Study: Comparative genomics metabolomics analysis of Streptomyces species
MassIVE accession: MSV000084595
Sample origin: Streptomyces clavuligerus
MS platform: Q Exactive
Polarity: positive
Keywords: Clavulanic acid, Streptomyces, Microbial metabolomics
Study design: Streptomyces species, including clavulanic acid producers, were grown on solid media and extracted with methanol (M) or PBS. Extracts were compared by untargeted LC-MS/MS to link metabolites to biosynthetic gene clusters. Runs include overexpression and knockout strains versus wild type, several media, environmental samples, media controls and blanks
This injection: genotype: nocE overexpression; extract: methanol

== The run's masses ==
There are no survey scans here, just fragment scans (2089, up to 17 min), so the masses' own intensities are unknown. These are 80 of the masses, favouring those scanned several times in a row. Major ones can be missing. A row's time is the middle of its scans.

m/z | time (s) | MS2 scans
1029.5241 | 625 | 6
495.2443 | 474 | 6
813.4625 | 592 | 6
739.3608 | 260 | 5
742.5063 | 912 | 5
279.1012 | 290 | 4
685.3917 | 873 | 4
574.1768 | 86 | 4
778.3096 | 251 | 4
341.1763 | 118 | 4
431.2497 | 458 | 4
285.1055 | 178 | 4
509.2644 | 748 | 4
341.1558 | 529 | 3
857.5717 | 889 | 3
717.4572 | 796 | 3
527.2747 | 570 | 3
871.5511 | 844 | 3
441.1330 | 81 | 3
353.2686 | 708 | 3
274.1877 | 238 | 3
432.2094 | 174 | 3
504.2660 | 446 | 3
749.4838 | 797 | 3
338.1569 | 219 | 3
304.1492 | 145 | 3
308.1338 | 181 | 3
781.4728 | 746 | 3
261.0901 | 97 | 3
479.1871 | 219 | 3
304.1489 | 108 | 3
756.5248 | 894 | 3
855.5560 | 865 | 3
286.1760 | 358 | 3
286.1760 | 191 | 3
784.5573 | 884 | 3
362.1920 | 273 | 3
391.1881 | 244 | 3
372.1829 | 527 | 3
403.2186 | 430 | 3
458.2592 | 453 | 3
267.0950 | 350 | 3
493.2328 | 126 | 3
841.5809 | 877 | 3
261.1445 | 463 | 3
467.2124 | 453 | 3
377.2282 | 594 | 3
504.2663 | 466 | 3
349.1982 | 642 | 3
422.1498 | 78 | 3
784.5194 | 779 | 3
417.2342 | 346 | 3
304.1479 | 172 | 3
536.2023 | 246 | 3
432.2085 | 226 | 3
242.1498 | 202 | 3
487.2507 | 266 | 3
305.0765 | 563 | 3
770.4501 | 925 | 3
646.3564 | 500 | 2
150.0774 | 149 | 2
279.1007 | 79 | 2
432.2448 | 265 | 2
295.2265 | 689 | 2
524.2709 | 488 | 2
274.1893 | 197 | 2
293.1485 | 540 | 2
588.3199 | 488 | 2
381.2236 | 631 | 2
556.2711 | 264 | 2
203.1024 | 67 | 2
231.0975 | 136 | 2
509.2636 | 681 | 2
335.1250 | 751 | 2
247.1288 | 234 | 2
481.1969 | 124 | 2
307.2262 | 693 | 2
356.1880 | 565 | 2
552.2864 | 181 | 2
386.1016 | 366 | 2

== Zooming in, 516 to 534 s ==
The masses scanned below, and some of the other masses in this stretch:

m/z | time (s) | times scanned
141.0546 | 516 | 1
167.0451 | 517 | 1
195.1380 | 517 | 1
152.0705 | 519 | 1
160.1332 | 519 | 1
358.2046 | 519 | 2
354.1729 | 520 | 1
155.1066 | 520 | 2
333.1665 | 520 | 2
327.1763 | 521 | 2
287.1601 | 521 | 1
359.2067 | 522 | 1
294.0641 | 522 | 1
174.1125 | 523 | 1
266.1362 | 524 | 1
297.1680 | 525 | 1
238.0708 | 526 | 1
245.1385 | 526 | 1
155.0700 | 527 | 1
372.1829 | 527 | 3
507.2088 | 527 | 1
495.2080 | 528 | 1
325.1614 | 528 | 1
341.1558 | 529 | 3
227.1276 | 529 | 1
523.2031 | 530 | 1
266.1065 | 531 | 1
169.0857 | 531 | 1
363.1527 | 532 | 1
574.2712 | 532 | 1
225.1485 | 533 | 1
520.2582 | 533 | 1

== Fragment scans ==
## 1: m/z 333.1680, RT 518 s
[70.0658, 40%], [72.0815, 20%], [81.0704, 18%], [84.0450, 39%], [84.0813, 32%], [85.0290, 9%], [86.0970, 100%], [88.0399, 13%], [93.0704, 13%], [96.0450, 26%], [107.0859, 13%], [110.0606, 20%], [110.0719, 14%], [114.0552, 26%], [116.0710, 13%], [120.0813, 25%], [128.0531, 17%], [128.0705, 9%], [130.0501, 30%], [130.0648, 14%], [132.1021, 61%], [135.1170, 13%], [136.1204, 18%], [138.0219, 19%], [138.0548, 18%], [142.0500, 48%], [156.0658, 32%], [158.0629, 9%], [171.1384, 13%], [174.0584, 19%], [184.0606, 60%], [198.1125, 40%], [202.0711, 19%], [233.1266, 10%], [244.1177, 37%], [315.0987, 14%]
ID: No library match. No confident formula. Low-mass fragments fit 171.1384 C10H19O2+, 156.0658 C7H10NO3+, 142.0500 C6H8NO3+, 138.0548 C7H8NO2+, 135.1170 C10H15+, 132.1021 C6H14NO2+, 130.0648 C9H8N+, 130.0501 C5H8NO3+, 128.0705 C6H10NO2+, 120.0813 C8H10N+, 116.0710 C5H10NO2+, 114.0552 C5H8NO2+, 110.0719 C5H8N3+, 110.0606 C6H8NO+, 107.0859 C8H11+, 96.0450 C5H6NO+, 93.0704 C7H9+, 88.0399 C3H6NO2+, 86.0970 C5H12N+, 85.0290 C4H5O2+, 84.0813 C5H10N+, 84.0450 C4H6NO+, 81.0704 C6H9+, 72.0815 C4H10N+, 70.0658 C4H8N+.

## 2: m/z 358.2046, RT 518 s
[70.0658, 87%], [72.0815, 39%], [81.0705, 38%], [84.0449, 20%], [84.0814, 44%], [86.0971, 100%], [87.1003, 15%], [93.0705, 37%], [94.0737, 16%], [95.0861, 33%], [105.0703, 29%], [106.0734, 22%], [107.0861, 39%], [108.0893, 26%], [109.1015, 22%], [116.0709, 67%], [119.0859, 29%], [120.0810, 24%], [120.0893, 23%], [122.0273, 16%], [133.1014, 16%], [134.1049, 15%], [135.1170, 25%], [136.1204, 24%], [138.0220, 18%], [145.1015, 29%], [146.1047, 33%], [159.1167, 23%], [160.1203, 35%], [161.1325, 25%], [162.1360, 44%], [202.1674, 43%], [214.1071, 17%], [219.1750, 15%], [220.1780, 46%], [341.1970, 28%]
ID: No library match. Ranked ion formulas (unconfirmed): C18H32NO4S+, score 0.55. Top candidate: [M+H]+ of C18H31NO4S. Under C18H32NO4S+: assigned product ions: 219.1750 C15H23O+, 214.1071 C10H16NO4+, 161.1325 C12H17+, 159.1167 C12H15+, 145.1015 C11H13+, 138.0220 C3H8NO3S+, 135.1170 C10H15+, 133.1014 C10H13+, 122.0273 C3H8NO2S+, 120.0810 C8H10N+, 119.0859 C9H11+, 116.0709 C5H10NO2+, 109.1015 C8H13+, 107.0861 C8H11+, 105.0703 C8H9+, 95.0861 C7H11+, 93.0705 C7H9+, 86.0971 C5H12N+, 84.0814 C5H10N+, 84.0449 C4H6NO+, 81.0705 C6H9+, 72.0815 C4H10N+, 70.0658 C4H8N+.

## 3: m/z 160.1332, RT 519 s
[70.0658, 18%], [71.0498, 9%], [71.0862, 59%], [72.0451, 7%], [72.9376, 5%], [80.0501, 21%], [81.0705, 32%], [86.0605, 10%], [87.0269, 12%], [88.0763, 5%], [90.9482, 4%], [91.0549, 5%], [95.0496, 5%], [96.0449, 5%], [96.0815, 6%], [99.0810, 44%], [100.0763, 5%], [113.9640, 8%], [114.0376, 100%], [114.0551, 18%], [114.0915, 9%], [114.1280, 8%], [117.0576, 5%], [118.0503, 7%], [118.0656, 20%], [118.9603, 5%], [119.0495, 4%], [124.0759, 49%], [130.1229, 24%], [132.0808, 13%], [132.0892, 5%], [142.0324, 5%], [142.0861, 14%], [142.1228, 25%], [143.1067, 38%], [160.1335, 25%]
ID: The ion is C8H18NO2+. A better scan would help confirm this.
Fragment ions:
- 160.1335: C8H18NO2+ precursor
- 143.1067: C8H15O2+ (NH3 lost)
- 142.1228: C8H16NO+ (H2O lost)
- 130.1229: C7H16NO+ (CH2O lost)
- 114.1280: C7H16N+ (CH2O2 lost)
- 114.0915: C6H12NO+ (C2H6O lost)
- 100.0763: C5H10NO+ (C3H8O lost)
- 99.0810: C6H11O+ (C2H7NO lost)
- 96.0815: C6H10N+
- 88.0763: C4H10NO+ (C4H8O lost)
- 86.0605: C4H8NO+ (C4H10O lost)
- 81.0705: C6H9+
- 80.0501: C5H6N+
- 72.0451: C3H6NO+ (C5H12O lost)
- 71.0862: C5H11+ (C3H7NO2 lost)
- 71.0498: C4H7O+ (C4H11NO lost)
- 70.0658: C4H8N+ (C4H10O2 lost)

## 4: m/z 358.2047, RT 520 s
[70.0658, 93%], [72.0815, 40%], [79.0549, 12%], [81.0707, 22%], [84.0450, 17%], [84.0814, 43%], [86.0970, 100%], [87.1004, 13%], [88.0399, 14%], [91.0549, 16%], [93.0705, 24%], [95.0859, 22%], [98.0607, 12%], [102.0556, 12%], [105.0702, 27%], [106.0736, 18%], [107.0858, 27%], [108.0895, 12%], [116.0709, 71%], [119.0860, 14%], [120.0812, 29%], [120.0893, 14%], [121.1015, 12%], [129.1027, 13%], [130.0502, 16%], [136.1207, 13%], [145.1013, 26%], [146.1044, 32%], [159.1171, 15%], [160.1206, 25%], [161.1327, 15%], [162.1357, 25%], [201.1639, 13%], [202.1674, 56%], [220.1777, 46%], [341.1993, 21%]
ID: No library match. Ranked ion formulas (unconfirmed): C18H32NO4S+, score 0.56. Top candidate: [M+H]+ of C18H31NO4S. Under C18H32NO4S+: fragment formulas: 201.1639 C15H21+, 161.1327 C12H17+, 159.1171 C12H15+, 145.1013 C11H13+, 130.0502 C5H8NO3+, 121.1015 C9H13+, 120.0812 C8H10N+, 119.0860 C9H11+, 116.0709 C5H10NO2+, 107.0858 C8H11+, 105.0702 C8H9+, 102.0556 C4H8NO2+, 98.0607 C5H8NO+, 95.0859 C7H11+, 93.0705 C7H9+, 91.0549 C7H7+, 88.0399 C3H6NO2+, 86.0970 C5H12N+, 84.0814 C5H10N+, 84.0450 C4H6NO+, 81.0707 C6H9+, 79.0549 C6H7+, 72.0815 C4H10N+, 70.0658 C4H8N+.

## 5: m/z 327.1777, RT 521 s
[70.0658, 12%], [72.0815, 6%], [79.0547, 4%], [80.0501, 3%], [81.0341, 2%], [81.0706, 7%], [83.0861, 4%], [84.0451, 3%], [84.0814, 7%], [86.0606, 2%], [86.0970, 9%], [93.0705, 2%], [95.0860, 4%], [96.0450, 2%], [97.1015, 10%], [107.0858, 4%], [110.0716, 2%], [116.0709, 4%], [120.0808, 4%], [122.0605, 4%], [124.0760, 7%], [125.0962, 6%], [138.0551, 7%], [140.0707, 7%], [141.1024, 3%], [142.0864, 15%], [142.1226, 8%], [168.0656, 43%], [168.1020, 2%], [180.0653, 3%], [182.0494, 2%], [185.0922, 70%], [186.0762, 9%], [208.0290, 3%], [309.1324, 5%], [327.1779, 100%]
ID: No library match. No confident formula. Low-mass fragments fit 142.1226 C8H16NO+, 142.0864 C7H12NO2+, 140.0707 C7H10NO2+, 138.0551 C7H8NO2+, 125.0962 C8H13O+, 124.0760 C7H10NO+, 122.0605 C7H8NO+, 120.0808 C8H10N+, 116.0709 C5H10NO2+, 107.0858 C8H11+, 97.1015 C7H13+, 95.0860 C7H11+, 86.0970 C5H12N+, 84.0814 C5H10N+, 83.0861 C6H11+, 81.0706 C6H9+, 79.0547 C6H7+, 72.0815 C4H10N+, 70.0658 C4H8N+.

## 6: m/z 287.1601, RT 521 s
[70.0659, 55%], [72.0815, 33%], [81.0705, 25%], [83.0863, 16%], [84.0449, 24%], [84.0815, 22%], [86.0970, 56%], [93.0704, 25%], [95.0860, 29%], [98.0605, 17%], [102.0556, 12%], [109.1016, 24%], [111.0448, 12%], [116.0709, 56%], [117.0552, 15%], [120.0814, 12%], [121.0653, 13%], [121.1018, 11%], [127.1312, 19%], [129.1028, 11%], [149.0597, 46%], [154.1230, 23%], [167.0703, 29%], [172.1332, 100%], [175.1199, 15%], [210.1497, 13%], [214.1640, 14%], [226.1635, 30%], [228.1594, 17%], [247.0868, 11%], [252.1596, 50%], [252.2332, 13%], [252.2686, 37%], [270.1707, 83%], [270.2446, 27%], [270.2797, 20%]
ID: Ion formula probably C13H23N2O5+. The call may need more than this one scan.
Fragment ions:
- 228.1594: C12H22NO3+ (CHNO2 lost)
- 210.1497: C12H20NO2+ (CH3NO3 lost)
- 172.1332: C9H18NO2+ (C4H5NO3 lost)
- 167.0703: C9H11O3+ (C4H12N2O2 lost)
- 154.1230: C9H16NO+ (C4H7NO4 lost)
- 149.0597: C9H9O2+
- 129.1028: C6H13N2O+ (C7H10O4 lost)
- 121.1018: C9H13+ (C4H10N2O5 lost)
- 121.0653: C8H9O+ (C5H14N2O4 lost)
- 120.0814: C8H10N+ (C5H13NO5 lost)
- 117.0552: C5H9O3+ (C8H14N2O2 lost)
- 116.0709: C5H10NO2+ (C8H13NO3 lost)
- 111.0448: C6H7O2+ (C7H16N2O3 lost)
- 109.1016: C8H13+ (C5H10N2O5 lost)
- 102.0556: C4H8NO2+ (C9H15NO3 lost)
- 98.0605: C5H8NO+ (C8H15NO4 lost)
- 95.0860: C7H11+ (C6H12N2O5 lost)
- 93.0704: C7H9+ (C6H14N2O5 lost)
- 86.0970: C5H12N+
- 84.0815: C5H10N+
- 84.0449: C4H6NO+
- 83.0863: C6H11+
- 81.0705: C6H9+
- 72.0815: C4H10N+
- 70.0659: C4H8N+

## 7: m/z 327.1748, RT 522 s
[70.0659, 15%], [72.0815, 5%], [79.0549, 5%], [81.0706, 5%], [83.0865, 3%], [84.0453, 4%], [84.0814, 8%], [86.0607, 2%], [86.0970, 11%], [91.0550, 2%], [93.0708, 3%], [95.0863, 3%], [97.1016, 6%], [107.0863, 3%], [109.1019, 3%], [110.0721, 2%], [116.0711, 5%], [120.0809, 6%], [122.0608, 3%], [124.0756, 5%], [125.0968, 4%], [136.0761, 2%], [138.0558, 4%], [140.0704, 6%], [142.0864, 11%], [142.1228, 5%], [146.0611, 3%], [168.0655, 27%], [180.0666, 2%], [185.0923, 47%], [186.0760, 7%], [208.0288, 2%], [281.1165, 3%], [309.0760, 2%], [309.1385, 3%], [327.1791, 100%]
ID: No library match. No confident formula. Low-mass fragments fit 168.0655 C8H10NO3+, 142.1228 C8H16NO+, 142.0864 C7H12NO2+, 138.0558 C7H8NO2+, 136.0761 C8H10NO+, 125.0968 C8H13O+, 124.0756 C7H10NO+, 122.0608 C7H8NO+, 120.0809 C8H10N+, 116.0711 C5H10NO2+, 109.1019 C8H13+, 107.0863 C8H11+, 97.1016 C7H13+, 95.0863 C7H11+, 91.0550 C7H7+, 86.0970 C5H12N+, 84.0814 C5H10N+, 81.0706 C6H9+, 79.0549 C6H7+, 72.0815 C4H10N+.

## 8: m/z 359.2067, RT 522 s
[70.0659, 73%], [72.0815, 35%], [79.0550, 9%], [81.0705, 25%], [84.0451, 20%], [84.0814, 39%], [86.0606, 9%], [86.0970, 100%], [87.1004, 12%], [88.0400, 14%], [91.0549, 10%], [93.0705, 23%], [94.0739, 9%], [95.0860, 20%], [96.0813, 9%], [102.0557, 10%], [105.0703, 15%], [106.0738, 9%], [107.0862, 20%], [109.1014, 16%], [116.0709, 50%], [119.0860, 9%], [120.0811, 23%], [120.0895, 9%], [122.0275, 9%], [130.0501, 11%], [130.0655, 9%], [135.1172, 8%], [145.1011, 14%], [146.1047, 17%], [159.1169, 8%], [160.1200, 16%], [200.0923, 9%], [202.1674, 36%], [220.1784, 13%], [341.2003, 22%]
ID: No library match. No confident formula. Low-mass fragments fit 159.1169 C12H15+, 145.1011 C11H13+, 135.1172 C10H15+, 130.0655 C9H8N+, 130.0501 C5H8NO3+, 120.0811 C8H10N+, 119.0860 C9H11+, 116.0709 C5H10NO2+, 109.1014 C8H13+, 107.0862 C8H11+, 105.0703 C8H9+, 102.0557 C4H8NO2+, 96.0813 C6H10N+, 95.0860 C7H11+, 93.0705 C7H9+, 91.0549 C7H7+, 88.0400 C3H6NO2+, 86.0970 C5H12N+, 86.0606 C4H8NO+, 84.0814 C5H10N+, 84.0451 C4H6NO+, 81.0705 C6H9+, 72.0815 C4H10N+.

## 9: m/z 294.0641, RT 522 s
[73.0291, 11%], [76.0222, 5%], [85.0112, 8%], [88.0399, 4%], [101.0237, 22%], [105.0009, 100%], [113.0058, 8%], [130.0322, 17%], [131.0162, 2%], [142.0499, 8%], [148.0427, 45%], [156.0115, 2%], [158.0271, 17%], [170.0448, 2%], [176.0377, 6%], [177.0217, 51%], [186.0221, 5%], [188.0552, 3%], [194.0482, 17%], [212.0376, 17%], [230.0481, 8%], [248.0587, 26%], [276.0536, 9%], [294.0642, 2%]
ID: Ion C10H16NO7S+, likely [M+H]+ of C10H15NO7S; structure open. Class: Carboxylic acids and derivatives.
Ranked candidates for C10H15NO7S [M+H]+:
- O=C(O)CCSCC(NC(=O)CCC(=O)O)C(=O)O (in silico): 11%
- NC(CSCCC(=O)OC(=O)CCC(=O)O)C(=O)O (in silico): 3%
- none of these: 86%
Fragment ions:
- 294.0642: C10H16NO7S+ precursor
- 276.0536: C10H14NO6S+ (H2O lost)
- 248.0587: C9H14NO5S+ (CH2O2 lost)
- 230.0481: C9H12NO4S+ (CH2O2 + H2O lost)
- 212.0376: C9H10NO3S+
- 194.0482: C6H12NO4S+ (C4H4O3 lost)
- 186.0221: C7H8NO3S+ (C3H8O4 lost)
- 177.0217: C6H9O4S+ (C4H7NO3 lost)
- 176.0377: C6H10NO3S+ (C4H6O4 lost)
- 158.0271: C6H8NO2S+ (C4H8O5 lost)
- 148.0427: C5H10NO2S+ (C5H6O5 lost)
- 142.0499: C6H8NO3+ (C4H8O4S lost)
- 130.0322: C5H8NOS+ (C5H8O6 lost)
- 113.0058: C5H5OS+ (C5H11NO6 lost)
- 105.0009: C3H5O2S+ (C7H11NO5 lost)
- 101.0237: C4H5O3+ (C6H11NO4S lost)
- 85.0112: C4H5S+
- 76.0222: C2H6NS+
- 73.0291: C3H5O2+

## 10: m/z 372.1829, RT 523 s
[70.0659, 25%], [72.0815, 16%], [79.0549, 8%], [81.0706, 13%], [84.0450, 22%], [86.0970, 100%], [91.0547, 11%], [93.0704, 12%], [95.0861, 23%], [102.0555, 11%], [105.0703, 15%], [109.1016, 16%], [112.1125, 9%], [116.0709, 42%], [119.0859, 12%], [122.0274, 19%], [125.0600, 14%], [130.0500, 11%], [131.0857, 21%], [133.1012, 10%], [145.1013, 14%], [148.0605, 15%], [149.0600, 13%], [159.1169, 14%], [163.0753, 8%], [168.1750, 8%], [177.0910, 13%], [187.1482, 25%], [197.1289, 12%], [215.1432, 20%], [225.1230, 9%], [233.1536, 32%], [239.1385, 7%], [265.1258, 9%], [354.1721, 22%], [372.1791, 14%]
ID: Ion formula probably C21H26NO5+.
Fragment ions:
- 372.1791: C21H26NO5+ precursor
- 233.1536: C15H21O2+ (C6H5NO3 lost)
- 215.1432: C15H19O+ (C6H7NO4 lost)
- 187.1482: C14H19+ (C7H7NO5 lost)
- 177.0910: C11H13O2+ (C10H13NO3 lost)
- 163.0753: C10H11O2+
- 159.1169: C12H15+
- 149.0600: C9H9O2+
- 148.0605: C5H10NO4+
- 145.1013: C11H13+
- 133.1012: C10H13+
- 131.0857: C10H11+
- 130.0500: C5H8NO3+
- 125.0600: C7H9O2+
- 119.0859: C9H11+
- 116.0709: C5H10NO2+
- 112.1125: C7H14N+
- 109.1016: C8H13+
- 105.0703: C8H9+
- 102.0555: C4H8NO2+
- 95.0861: C7H11+
- 93.0704: C7H9+
- 91.0547: C7H7+
- 86.0970: C5H12N+
- 84.0450: C4H6NO+
- 81.0706: C6H9+
- 79.0549: C6H7+
- 72.0815: C4H10N+
- 70.0659: C4H8N+

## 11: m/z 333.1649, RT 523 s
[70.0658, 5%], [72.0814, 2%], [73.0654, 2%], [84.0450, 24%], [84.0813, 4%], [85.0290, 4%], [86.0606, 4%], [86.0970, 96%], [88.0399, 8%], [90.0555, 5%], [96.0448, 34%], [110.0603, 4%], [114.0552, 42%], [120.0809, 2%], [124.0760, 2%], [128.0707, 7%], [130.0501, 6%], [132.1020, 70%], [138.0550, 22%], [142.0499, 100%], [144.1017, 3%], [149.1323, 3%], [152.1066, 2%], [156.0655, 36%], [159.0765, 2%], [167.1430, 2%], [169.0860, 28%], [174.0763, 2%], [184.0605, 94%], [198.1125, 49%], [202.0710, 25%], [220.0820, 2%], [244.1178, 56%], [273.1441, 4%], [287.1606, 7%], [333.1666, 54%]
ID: Ion C14H25N2O7+, likely [M+H]+ of C14H24N2O7; structure open.
Fragment ions:
- 333.1666: C14H25N2O7+ precursor
- 287.1606: C13H23N2O5+ (CH2O2 lost)
- 244.1178: C11H18NO5+ (C3H7NO2 lost)
- 202.0710: C8H12NO5+ (C6H13NO2 lost)
- 198.1125: C10H16NO3+ (C4H9NO4 lost)
- 184.0605: C8H10NO4+ (C6H15NO3 lost)
- 169.0860: C9H13O3+ (C5H12N2O4 lost)
- 156.0655: C7H10NO3+ (C7H15NO4 lost)
- 142.0499: C6H8NO3+ (C8H17NO4 lost)
- 138.0550: C7H8NO2+ (C7H17NO5 lost)
- 132.1020: C6H14NO2+
- 130.0501: C5H8NO3+
- 128.0707: C6H10NO2+
- 114.0552: C5H8NO2+
- 96.0448: C5H6NO+
- 90.0555: C3H8NO2+
- 88.0399: C3H6NO2+
- 86.0970: C5H12N+
- 86.0606: C4H8NO+
- 84.0813: C5H10N+
- 84.0450: C4H6NO+
- 70.0658: C4H8N+

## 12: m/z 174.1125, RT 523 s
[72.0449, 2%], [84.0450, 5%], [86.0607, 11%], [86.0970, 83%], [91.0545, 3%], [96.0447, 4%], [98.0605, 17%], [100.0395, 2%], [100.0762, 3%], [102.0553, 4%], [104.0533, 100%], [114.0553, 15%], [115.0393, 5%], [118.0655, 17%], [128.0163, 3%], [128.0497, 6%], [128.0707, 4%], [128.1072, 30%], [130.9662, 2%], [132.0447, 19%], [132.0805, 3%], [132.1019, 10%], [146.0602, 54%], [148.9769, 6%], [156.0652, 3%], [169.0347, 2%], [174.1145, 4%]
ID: Ion C8H16NO3+, likely [M+H]+ of C8H15NO3; structure open.

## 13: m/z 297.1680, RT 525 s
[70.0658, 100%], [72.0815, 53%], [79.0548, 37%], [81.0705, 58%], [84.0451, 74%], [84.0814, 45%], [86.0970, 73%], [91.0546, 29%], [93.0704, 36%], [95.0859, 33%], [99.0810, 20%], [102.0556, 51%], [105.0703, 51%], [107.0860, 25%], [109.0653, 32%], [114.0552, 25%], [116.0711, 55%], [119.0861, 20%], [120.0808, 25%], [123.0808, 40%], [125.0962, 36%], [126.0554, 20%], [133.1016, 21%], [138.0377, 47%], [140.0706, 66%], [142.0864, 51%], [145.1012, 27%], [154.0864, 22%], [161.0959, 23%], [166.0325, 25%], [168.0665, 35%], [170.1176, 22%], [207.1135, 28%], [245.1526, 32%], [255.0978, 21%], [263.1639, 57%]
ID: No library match. No confident formula. Low-mass fragments fit 145.1012 C11H13+, 133.1016 C10H13+, 125.0962 C8H13O+, 120.0808 C8H10N+, 119.0861 C9H11+, 116.0711 C5H10NO2+, 107.0860 C8H11+, 105.0703 C8H9+, 102.0556 C4H8NO2+, 99.0810 C6H11O+, 95.0859 C7H11+, 93.0704 C7H9+, 91.0546 C7H7+, 86.0970 C5H12N+, 84.0814 C5H10N+, 84.0451 C4H6NO+, 81.0705 C6H9+, 79.0548 C6H7+, 72.0815 C4H10N+, 70.0658 C4H8N+.

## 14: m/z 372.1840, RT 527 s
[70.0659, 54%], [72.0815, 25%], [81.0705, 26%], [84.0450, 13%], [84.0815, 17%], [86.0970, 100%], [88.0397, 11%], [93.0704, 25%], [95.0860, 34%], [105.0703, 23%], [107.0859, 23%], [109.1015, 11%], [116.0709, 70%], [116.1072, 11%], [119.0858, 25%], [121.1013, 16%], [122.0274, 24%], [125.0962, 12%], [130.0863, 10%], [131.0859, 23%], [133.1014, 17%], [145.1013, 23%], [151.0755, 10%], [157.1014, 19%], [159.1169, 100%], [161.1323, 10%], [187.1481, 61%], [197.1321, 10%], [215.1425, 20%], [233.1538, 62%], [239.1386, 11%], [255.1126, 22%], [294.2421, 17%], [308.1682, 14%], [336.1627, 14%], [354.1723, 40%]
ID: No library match. Ranked ion formulas (unconfirmed): C18H30NO5S+, score 0.65. Under C18H30NO5S+: fragments: 336.1627 C18H26NO3S+, 308.1682 C17H26NO2S+, 233.1538 C15H21O2+, 215.1425 C15H19O+, 197.1321 C15H17+, 187.1481 C14H19+, 161.1323 C12H17+, 159.1169 C12H15+, 157.1014 C12H13+, 151.0755 C9H11O2+, 145.1013 C11H13+, 133.1014 C10H13+, 131.0859 C10H11+, 130.0863 C6H12NO2+, 125.0962 C8H13O+, 122.0274 C3H8NO2S+, 121.1013 C9H13+, 119.0858 C9H11+, 116.1072 C6H14NO+, 116.0709 C5H10NO2+, 109.1015 C8H13+, 107.0859 C8H11+, 105.0703 C8H9+, 95.0860 C7H11+, 93.0704 C7H9+, 88.0397 C3H6NO2+, 86.0970 C5H12N+, 84.0815 C5H10N+, 84.0450 C4H6NO+, 81.0705 C6H9+, 72.0815 C4H10N+, 70.0659 C4H8N+. Mass differences fit 2 H2O to 336.1627, CH2O2 + H2O to 308.1682.

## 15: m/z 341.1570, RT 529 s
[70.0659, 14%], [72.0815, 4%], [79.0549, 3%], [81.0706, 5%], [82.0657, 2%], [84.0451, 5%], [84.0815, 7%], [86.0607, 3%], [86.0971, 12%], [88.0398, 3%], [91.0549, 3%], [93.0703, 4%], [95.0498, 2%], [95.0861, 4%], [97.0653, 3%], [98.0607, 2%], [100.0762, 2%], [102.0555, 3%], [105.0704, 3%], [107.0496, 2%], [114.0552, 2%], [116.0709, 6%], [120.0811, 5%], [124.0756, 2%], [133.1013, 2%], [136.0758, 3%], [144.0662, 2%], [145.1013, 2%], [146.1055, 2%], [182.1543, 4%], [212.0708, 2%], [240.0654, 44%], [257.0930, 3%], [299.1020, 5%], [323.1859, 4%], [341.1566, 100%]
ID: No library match. No confident formula. Low-mass fragments fit 136.0758 C8H10NO+, 120.0811 C8H10N+, 116.0709 C5H10NO2+, 114.0552 C5H8NO2+, 107.0496 C7H7O+, 105.0704 C8H9+, 102.0555 C4H8NO2+, 100.0762 C5H10NO+, 98.0607 C5H8NO+, 97.0653 C6H9O+, 95.0861 C7H11+, 95.0498 C6H7O+, 93.0703 C7H9+, 91.0549 C7H7+, 88.0398 C3H6NO2+, 86.0971 C5H12N+, 86.0607 C4H8NO+, 84.0815 C5H10N+, 84.0451 C4H6NO+, 81.0706 C6H9+, 79.0549 C6H7+, 72.0815 C4H10N+, 70.0659 C4H8N+.

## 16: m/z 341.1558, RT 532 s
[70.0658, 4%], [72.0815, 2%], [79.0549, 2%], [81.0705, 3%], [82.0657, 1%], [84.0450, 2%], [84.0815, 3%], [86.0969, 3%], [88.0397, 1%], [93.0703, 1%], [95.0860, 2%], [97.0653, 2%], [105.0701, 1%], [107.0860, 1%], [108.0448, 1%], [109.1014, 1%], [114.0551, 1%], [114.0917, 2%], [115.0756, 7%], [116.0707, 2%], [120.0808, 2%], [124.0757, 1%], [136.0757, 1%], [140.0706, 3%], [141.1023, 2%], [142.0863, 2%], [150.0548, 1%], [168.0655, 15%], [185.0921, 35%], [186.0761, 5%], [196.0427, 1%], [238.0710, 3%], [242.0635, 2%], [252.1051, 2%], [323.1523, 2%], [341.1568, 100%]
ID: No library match. No confident formula. Low-mass fragments fit 142.0863 C7H12NO2+, 141.1023 C7H13N2O+, 140.0706 C7H10NO2+, 116.0707 C5H10NO2+, 115.0756 C6H11O2+, 97.0653 C6H9O+, 86.0969 C5H12N+, 84.0815 C5H10N+, 84.0450 C4H6NO+, 81.0705 C6H9+, 79.0549 C6H7+, 70.0658 C4H8N+.

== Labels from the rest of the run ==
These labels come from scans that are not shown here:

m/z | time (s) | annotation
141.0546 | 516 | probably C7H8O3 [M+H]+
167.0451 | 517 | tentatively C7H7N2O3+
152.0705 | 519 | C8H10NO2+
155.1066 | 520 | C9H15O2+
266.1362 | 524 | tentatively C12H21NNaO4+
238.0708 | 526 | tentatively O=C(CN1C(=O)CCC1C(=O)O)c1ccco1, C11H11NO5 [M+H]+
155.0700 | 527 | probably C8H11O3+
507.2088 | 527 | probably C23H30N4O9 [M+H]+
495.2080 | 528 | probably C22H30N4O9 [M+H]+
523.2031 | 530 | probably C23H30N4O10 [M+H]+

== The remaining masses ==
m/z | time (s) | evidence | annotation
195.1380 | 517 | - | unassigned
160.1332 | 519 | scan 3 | probably C8H18NO2+
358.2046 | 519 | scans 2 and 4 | unassigned
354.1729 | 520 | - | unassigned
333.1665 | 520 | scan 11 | probably C14H24N2O7 [M+H]+
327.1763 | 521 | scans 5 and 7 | unassigned
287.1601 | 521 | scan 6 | tentatively C13H23N2O5+
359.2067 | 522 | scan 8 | unassigned
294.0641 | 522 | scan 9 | probably C10H15NO7S [M+H]+
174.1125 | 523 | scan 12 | probably C8H15NO3 [M+H]+
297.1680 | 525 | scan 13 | unassigned
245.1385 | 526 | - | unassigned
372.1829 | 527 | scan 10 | tentatively C21H26NO5+
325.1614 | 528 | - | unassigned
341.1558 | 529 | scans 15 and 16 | unassigned
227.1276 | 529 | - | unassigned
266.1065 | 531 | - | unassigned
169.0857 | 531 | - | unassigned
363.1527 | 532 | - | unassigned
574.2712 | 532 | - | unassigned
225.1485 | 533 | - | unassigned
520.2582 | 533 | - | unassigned